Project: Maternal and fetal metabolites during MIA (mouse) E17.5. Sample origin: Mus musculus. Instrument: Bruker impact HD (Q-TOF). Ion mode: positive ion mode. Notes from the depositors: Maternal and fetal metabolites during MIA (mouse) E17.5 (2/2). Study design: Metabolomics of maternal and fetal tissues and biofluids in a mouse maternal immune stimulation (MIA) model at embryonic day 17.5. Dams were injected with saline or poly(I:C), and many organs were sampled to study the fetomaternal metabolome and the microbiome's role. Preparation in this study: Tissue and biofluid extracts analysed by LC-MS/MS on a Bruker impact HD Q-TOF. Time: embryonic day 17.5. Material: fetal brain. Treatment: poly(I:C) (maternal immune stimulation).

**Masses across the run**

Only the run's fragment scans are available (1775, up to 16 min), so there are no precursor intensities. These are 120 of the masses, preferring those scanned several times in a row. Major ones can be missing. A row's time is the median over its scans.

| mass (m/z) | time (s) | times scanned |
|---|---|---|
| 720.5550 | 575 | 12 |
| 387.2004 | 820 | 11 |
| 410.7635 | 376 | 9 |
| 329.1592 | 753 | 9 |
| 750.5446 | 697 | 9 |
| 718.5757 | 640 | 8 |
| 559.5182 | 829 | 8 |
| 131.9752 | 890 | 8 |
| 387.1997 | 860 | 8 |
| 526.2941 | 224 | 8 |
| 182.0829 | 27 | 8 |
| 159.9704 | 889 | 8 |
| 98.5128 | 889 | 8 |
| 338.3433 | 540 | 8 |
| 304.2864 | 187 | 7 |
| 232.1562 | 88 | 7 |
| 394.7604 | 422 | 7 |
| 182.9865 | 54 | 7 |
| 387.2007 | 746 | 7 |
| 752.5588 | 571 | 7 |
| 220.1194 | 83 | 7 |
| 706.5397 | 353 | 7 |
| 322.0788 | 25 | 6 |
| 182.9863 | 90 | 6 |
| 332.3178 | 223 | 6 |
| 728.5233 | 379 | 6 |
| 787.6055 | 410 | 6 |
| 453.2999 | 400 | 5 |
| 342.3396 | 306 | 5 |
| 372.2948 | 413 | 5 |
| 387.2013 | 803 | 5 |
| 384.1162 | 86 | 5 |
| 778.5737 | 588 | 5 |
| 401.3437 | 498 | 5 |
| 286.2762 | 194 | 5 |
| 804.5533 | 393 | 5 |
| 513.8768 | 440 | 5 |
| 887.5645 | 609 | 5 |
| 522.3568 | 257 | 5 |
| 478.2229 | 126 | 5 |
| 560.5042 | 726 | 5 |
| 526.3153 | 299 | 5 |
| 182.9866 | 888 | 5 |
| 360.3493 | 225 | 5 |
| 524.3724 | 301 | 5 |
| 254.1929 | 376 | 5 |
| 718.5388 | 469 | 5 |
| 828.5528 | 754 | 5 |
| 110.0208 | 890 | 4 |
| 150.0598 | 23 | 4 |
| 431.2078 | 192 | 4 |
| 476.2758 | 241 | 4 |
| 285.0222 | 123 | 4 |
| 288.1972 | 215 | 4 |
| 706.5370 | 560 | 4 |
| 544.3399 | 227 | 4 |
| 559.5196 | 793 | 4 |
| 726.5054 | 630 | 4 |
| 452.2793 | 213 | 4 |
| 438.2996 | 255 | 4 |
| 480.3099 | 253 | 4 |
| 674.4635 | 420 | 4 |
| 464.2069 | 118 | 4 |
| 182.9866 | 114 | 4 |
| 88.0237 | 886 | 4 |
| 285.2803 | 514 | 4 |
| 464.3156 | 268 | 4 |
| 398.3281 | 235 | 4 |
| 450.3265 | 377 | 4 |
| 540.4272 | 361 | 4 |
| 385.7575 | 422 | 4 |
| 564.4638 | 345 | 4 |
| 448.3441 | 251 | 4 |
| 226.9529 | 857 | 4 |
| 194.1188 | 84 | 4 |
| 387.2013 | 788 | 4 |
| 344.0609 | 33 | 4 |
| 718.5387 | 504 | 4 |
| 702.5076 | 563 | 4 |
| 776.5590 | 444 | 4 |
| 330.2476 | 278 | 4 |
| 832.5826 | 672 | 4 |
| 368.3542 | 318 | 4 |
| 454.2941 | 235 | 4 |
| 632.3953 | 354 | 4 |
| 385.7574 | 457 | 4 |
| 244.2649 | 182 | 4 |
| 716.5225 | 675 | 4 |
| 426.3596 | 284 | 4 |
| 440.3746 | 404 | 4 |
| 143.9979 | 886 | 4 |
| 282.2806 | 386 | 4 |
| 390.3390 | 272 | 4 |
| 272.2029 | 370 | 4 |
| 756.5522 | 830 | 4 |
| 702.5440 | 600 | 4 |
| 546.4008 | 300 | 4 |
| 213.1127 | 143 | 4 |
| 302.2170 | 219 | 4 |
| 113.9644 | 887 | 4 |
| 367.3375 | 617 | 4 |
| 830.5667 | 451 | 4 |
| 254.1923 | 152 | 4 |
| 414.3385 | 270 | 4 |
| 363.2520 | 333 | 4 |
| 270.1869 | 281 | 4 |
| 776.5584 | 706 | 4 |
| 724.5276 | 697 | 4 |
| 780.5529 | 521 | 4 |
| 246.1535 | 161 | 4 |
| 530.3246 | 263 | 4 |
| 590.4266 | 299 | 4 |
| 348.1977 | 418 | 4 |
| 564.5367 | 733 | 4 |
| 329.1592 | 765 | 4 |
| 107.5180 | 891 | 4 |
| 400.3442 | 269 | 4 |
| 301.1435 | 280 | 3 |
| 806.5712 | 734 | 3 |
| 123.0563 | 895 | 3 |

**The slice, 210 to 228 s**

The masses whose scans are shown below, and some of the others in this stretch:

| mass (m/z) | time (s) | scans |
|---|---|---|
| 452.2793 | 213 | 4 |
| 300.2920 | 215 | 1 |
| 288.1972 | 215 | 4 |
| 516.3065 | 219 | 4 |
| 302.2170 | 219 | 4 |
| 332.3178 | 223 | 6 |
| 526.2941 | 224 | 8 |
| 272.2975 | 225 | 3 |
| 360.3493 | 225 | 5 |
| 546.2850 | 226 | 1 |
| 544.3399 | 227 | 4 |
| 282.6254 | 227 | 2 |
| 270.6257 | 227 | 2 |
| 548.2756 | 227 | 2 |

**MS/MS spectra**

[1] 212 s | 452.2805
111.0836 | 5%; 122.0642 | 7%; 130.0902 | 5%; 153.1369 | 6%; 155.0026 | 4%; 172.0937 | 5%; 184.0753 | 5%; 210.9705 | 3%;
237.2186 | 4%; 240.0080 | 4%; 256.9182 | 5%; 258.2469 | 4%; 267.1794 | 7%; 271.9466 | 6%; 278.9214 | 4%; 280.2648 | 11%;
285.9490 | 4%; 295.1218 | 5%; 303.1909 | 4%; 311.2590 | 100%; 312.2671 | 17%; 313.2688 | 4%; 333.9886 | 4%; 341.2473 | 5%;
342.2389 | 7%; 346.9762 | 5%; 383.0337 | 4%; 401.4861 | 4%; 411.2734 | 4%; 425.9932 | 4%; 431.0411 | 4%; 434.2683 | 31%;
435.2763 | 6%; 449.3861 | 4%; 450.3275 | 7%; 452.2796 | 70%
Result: Ion formula probably C21H43NO7P+. Estimated probability 0.83.
Fragment ions: 452.2796: C21H43NO7P+ precursor; 434.2683: C21H41NO6P+ (H2O lost); 342.2389: C15H37NO5P+ (C6H6O2 lost); 341.2473: C16H38O5P+ (C5H5NO2 lost); 311.2590: C19H35O3+ (C2H8NO4P lost); 280.2648: C18H34NO+ (C3H9O6P lost)

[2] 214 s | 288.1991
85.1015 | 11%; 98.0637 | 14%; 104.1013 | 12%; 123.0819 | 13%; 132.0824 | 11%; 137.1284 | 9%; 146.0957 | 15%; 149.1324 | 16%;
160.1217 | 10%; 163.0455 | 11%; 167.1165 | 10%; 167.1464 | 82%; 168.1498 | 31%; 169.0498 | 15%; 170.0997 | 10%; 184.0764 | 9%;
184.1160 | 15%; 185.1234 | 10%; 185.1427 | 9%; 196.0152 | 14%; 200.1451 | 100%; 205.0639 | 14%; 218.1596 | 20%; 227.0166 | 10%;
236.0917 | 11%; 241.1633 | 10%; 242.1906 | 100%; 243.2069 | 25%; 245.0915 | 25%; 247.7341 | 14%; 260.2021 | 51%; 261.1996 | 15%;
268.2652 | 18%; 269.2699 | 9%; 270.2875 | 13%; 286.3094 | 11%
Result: Ion formula probably C18H26NO2+. A better scan would help confirm this. Estimated probability 0.83.
Fragment ions: 260.2021: C17H26NO+ (CO lost); 242.1906: C17H24N+ (CH2O2 lost); 200.1451: C14H18N+ (C4H8O2 lost); 149.1324: C11H17+ (C7H9NO2 lost); 146.0957: C10H12N+ (C8H14O2 lost); 132.0824: C9H10N+ (C9H16O2 lost); 123.0819: C8H11O+ (C10H15NO lost); 85.1015: C6H13+

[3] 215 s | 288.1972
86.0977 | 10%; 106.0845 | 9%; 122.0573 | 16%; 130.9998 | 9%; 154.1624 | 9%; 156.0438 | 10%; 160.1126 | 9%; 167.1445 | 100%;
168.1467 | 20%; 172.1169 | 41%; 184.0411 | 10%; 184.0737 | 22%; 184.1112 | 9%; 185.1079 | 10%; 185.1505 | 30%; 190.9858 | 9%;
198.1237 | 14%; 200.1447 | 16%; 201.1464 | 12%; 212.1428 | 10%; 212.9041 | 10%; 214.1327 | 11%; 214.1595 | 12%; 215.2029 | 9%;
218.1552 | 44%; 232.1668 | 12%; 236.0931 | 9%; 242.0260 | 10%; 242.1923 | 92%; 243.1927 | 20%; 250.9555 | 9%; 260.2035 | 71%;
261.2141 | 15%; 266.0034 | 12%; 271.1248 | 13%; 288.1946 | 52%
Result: Ion formula probably C18H26NO2+. Estimated probability 0.79.
Fragment ions: 288.1946: C18H26NO2+ precursor; 260.2035: C17H26NO+ (CO lost); 242.1923: C17H24N+ (CH2O2 lost); 218.1552: C14H20NO+ (C4H6O lost); 214.1595: C15H20N+ (C3H6O2 lost); 212.1428: C15H18N+ (C3H8O2 lost); 200.1447: C14H18N+ (C4H8O2 lost); 184.1112: C13H14N+ (C5H12O2 lost); 167.1445: C11H19O+ (C7H7NO lost); 160.1126: C11H14N+ (C7H12O2 lost); 156.0438: C10H6NO+; 86.0977: C5H12N+

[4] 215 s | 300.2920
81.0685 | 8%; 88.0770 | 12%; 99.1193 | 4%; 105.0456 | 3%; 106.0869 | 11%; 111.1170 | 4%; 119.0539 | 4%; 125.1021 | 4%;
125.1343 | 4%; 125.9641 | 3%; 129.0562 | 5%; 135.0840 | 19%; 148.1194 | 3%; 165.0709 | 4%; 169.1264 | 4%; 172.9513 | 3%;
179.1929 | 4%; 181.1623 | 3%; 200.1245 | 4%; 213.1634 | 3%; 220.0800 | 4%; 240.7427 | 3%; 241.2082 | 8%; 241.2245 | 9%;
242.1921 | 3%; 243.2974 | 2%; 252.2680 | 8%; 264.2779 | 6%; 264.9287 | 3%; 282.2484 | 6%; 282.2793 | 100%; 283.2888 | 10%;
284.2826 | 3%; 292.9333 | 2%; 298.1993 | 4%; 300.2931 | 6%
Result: C18H38NO2+; most likely C18H37NO2 as [M+H]+. No structure assigned. Estimated probability 0.77.
Fragment ions: 300.2931: C18H38NO2+ precursor; 282.2793: C18H36NO+ (H2O lost); 252.2680: C17H34N+ (CH4O2 lost); 111.1170: C8H15+ (C10H23NO2 lost); 106.0869: C4H12NO2+ (C14H26 lost); 88.0770: C4H10NO+; 81.0685: C6H9+

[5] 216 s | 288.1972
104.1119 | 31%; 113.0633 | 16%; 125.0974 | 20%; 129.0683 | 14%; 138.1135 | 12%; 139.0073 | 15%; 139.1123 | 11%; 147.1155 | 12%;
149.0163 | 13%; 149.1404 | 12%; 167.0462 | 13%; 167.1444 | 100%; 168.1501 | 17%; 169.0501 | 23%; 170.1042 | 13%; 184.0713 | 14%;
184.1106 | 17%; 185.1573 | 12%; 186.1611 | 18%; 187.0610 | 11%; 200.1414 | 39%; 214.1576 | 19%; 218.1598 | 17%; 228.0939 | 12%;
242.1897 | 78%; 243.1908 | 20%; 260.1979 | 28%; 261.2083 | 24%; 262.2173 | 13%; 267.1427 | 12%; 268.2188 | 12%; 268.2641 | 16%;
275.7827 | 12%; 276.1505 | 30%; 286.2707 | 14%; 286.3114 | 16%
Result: Ion formula probably C18H26NO2+. A better scan would help confirm this. Some main peaks are unassigned, so the spectrum may be mixed.

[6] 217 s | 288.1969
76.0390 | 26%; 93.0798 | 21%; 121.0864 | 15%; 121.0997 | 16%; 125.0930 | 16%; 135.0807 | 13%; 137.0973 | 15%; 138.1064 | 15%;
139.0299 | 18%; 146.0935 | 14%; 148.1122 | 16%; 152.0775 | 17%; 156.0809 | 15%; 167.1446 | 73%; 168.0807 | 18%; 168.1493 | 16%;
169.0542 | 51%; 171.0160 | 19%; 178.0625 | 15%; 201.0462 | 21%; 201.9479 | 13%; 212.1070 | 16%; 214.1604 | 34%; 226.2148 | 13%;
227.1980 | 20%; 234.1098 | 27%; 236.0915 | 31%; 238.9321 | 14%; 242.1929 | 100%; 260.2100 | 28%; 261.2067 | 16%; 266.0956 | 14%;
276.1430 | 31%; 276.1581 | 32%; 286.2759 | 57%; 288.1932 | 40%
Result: Ion formula probably C18H26NO2+. Some main peaks are unassigned, so the spectrum may be mixed.

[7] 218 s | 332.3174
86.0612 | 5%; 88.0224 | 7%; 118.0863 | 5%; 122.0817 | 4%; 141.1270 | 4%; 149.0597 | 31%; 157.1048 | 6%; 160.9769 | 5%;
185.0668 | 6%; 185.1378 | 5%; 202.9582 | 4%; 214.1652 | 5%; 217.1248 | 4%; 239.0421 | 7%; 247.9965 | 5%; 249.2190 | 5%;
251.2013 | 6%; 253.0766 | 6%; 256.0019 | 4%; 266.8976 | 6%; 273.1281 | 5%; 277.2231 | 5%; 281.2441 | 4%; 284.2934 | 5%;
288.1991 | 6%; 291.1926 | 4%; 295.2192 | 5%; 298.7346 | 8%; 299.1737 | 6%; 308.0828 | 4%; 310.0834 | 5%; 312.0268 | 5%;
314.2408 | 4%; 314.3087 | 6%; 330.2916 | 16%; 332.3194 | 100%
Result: Ion formula probably C19H42NO3+. A better scan would help confirm this.

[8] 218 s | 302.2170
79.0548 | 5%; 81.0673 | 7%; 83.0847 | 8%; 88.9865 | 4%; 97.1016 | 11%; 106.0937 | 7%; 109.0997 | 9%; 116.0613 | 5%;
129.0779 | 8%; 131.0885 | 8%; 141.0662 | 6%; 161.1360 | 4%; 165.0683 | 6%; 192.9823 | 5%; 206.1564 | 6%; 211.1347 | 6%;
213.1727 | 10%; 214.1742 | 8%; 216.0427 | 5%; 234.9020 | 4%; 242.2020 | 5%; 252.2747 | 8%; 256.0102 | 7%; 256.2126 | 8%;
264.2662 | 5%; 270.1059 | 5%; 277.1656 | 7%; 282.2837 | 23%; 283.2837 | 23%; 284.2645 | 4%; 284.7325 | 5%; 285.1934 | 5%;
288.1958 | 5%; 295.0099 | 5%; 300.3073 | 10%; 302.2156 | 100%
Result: Ion formula probably C16H32NO2S+. A better scan would help confirm this.

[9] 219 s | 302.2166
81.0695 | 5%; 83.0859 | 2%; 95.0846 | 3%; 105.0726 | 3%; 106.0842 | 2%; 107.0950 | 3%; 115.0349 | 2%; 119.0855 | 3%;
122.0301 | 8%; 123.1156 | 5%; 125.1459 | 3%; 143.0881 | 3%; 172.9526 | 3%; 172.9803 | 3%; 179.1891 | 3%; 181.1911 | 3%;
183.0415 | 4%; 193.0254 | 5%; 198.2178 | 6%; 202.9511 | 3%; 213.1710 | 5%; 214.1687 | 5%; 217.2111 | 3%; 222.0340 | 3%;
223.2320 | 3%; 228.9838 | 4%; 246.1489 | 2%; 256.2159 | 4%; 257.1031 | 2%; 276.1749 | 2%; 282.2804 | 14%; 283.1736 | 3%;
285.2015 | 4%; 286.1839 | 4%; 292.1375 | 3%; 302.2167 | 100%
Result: Ion formula probably C16H32NO2S+. A better scan would help confirm this.

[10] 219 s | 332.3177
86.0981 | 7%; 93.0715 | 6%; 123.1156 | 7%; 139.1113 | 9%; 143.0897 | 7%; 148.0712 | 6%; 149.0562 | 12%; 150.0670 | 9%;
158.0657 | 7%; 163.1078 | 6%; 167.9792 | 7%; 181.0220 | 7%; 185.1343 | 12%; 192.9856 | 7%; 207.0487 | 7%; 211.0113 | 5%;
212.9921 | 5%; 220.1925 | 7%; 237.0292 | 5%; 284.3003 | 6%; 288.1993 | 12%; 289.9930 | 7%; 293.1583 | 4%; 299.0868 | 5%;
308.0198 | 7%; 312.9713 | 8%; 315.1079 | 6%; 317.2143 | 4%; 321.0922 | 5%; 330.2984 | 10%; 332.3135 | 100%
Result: Ion formula probably C19H42NO3+. A better scan would help confirm this.

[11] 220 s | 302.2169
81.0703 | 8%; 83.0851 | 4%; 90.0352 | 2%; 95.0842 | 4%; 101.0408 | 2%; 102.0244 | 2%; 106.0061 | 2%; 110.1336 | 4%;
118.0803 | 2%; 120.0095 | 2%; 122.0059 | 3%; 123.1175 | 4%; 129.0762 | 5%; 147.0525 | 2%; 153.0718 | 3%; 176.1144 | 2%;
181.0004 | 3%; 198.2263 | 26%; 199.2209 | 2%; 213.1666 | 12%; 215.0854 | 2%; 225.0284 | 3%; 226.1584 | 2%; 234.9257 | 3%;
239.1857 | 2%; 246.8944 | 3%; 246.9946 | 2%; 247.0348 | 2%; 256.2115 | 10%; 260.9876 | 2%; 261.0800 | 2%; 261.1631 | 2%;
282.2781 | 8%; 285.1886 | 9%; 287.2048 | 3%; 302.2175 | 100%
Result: Ion formula probably C16H32NO2S+. A better scan would help confirm this.

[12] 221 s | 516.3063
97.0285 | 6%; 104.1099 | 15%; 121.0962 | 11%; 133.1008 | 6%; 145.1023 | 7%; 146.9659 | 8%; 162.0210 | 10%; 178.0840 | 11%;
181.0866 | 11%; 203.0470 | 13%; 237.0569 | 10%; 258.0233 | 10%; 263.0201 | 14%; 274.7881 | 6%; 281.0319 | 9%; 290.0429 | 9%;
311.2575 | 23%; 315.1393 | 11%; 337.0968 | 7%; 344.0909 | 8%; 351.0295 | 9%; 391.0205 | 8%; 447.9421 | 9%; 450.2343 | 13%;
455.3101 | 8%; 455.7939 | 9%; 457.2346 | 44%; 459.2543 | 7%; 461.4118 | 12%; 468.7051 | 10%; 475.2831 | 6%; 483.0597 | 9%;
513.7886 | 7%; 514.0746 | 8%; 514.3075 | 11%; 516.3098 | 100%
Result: Losses from the precursor: C3H9N to 457.2346. By mass alone: 121.0962 C4H13N2O2+.

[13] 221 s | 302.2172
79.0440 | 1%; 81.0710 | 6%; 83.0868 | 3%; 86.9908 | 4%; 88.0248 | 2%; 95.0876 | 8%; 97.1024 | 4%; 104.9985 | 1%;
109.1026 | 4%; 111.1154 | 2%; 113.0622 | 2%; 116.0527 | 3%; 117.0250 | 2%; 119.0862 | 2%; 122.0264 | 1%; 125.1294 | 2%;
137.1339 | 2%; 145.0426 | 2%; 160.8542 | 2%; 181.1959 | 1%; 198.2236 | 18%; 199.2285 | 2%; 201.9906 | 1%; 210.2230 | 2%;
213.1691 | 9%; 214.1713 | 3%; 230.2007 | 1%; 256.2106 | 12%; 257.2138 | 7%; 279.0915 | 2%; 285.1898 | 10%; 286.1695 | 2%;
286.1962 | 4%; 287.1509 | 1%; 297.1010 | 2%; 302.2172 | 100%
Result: Tentatively 2-dodecyl-1,3-thiazolidine-4-carboxylic acid, CCCCCCCCCCCCC1NC(C(=O)O)CS1 or a related isomer (C16H31NO2S, [M+H]+). Estimated probability 0.51.
Candidates for C16H31NO2S [M+H]+, with the chance of each: 0.28 2-dodecyl-1,3-thiazolidine-4-carboxylic acid, CCCCCCCCCCCCC1NC(C(=O)O)CS1; 0.72 none of these
Fragment ions: 302.2172: C16H32NO2S+ precursor; 285.1898: C16H29O2S+ (NH3 lost); 256.2106: C15H30NS+ (CH2O2 lost); 213.1691: C13H25S+ (C3H7NO2 lost); 210.2230: C14H28N+ (C2H4O2S lost); 198.2236: C13H28N+ (C3H4O2S lost); 181.1959: C13H25+ (C3H7NO2S lost); 137.1339: C10H17+ (C6H15NO2S lost); 122.0264: C3H8NO2S+ (C13H24 lost); 119.0862: C9H11+; 116.0527: C5H10NS+ (C11H22O2 lost); 111.1154: C8H15+ (C8H17NO2S lost); 109.1026: C8H13+ (C8H19NO2S lost); 97.1024: C7H13+; 95.0876: C7H11+; 86.9908: C3H3OS+; 83.0868: C6H11+; 81.0710: C6H9+

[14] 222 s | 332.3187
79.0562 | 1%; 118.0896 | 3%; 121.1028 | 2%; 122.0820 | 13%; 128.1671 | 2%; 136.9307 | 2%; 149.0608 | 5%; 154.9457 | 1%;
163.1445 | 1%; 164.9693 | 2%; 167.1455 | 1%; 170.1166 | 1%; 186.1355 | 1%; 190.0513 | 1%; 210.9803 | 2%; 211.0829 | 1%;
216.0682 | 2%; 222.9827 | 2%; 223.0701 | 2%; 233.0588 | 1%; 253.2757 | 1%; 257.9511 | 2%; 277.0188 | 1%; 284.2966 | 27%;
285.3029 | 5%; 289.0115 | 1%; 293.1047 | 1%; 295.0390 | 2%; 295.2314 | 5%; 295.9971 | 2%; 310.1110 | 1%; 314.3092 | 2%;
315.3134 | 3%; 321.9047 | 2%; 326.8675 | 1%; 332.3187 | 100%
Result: Ion formula probably C19H42NO3+. A better scan would help confirm this. Estimated probability 0.79.
Fragment ions: 332.3187: C19H42NO3+ precursor; 314.3092: C19H40NO2+ (H2O lost); 284.2966: C18H38NO+ (CH4O2 lost); 167.1455: C11H19O+; 122.0820: C4H12NO3+; 121.1028: C9H13+; 79.0562: C6H7+

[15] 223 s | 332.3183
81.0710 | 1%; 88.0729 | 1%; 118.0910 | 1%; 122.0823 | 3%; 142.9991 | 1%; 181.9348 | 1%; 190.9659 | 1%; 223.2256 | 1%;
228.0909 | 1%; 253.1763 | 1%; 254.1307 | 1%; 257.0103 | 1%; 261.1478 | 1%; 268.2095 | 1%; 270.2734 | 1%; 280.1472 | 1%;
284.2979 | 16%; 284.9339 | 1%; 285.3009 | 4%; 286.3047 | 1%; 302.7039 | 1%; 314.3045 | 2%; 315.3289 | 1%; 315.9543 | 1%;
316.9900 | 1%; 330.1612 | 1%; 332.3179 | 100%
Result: Ion formula probably C19H42NO3+. A better scan would help confirm this. Estimated probability 0.79.
Fragment ions: 332.3179: C19H42NO3+ precursor; 314.3045: C19H40NO2+ (H2O lost); 284.2979: C18H38NO+ (CH4O2 lost); 122.0823: C4H12NO3+

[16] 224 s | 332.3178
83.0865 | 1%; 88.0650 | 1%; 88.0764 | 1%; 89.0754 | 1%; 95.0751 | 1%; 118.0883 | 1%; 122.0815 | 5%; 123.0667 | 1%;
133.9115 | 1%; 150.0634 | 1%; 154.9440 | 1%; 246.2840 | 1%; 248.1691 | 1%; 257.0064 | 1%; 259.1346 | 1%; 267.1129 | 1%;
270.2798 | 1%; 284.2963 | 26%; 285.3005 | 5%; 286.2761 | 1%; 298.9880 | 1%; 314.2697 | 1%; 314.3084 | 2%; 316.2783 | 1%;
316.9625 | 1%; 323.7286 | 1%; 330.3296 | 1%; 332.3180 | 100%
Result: C19H42NO3+; most likely C19H41NO3 as [M+H]+. No structure assigned. Estimated probability 0.76.
Candidates for C19H41NO3 [M+H]+, with the chance of each: 0.20 CCCCCCCCCCCCCCC[N+]([O-])(CCO)CCO (in silico); 0.80 none of these
Fragment ions: 332.3180: C19H42NO3+ precursor; 314.3084: C19H40NO2+ (H2O lost); 284.2963: C18H38NO+ (CH4O2 lost); 270.2798: C17H36NO+ (C2H6O2 lost); 122.0815: C4H12NO3+; 118.0883: C5H12NO2+

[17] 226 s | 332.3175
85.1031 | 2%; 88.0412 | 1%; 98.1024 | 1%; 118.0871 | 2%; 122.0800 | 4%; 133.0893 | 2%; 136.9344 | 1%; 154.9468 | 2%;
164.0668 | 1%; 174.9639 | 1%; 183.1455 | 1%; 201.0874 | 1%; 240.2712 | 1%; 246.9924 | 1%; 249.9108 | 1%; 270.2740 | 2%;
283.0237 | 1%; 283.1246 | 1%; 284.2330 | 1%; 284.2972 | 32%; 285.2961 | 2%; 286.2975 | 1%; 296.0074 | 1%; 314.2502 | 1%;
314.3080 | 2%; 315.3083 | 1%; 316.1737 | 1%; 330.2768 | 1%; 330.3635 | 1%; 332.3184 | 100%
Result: Ion formula probably C19H42NO3+. A better scan would help confirm this. Estimated probability 0.81.
Fragment ions: 332.3184: C19H42NO3+ precursor; 314.3080: C19H40NO2+ (H2O lost); 284.2972: C18H38NO+ (CH4O2 lost); 122.0800: C4H12NO3+; 118.0871: C5H12NO2+; 85.1031: C6H13+

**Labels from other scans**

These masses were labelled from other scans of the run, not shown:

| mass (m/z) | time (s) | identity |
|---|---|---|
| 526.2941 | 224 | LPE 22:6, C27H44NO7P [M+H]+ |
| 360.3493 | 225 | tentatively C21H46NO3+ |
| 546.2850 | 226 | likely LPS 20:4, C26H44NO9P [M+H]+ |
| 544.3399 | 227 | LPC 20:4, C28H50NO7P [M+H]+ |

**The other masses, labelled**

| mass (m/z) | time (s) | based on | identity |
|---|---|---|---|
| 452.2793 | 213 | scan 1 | tentatively C21H43NO7P+ |
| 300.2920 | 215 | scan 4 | probably C18H37NO2 [M+H]+ |
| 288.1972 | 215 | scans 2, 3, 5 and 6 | tentatively C18H26NO2+ |
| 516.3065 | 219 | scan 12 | no label |
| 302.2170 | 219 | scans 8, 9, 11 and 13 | tentatively 2-dodecyl-1,3-thiazolidine-4-carboxylic acid or an isomer, C16H31NO2S [M+H]+ |
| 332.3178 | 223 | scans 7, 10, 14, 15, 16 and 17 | probably C19H41NO3 [M+H]+ |
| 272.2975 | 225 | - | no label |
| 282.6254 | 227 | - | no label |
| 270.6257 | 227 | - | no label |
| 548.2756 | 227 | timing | probably [M+Na]+ of the molecule that gives 526.2941 (LPE 22:6) |

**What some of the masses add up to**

- At 224 s, 2 masses probably come from one molecule, LPE 22:6 (C27H44NO7P): 526.2941 [M+H]+ and 548.2756 [M+Na]+.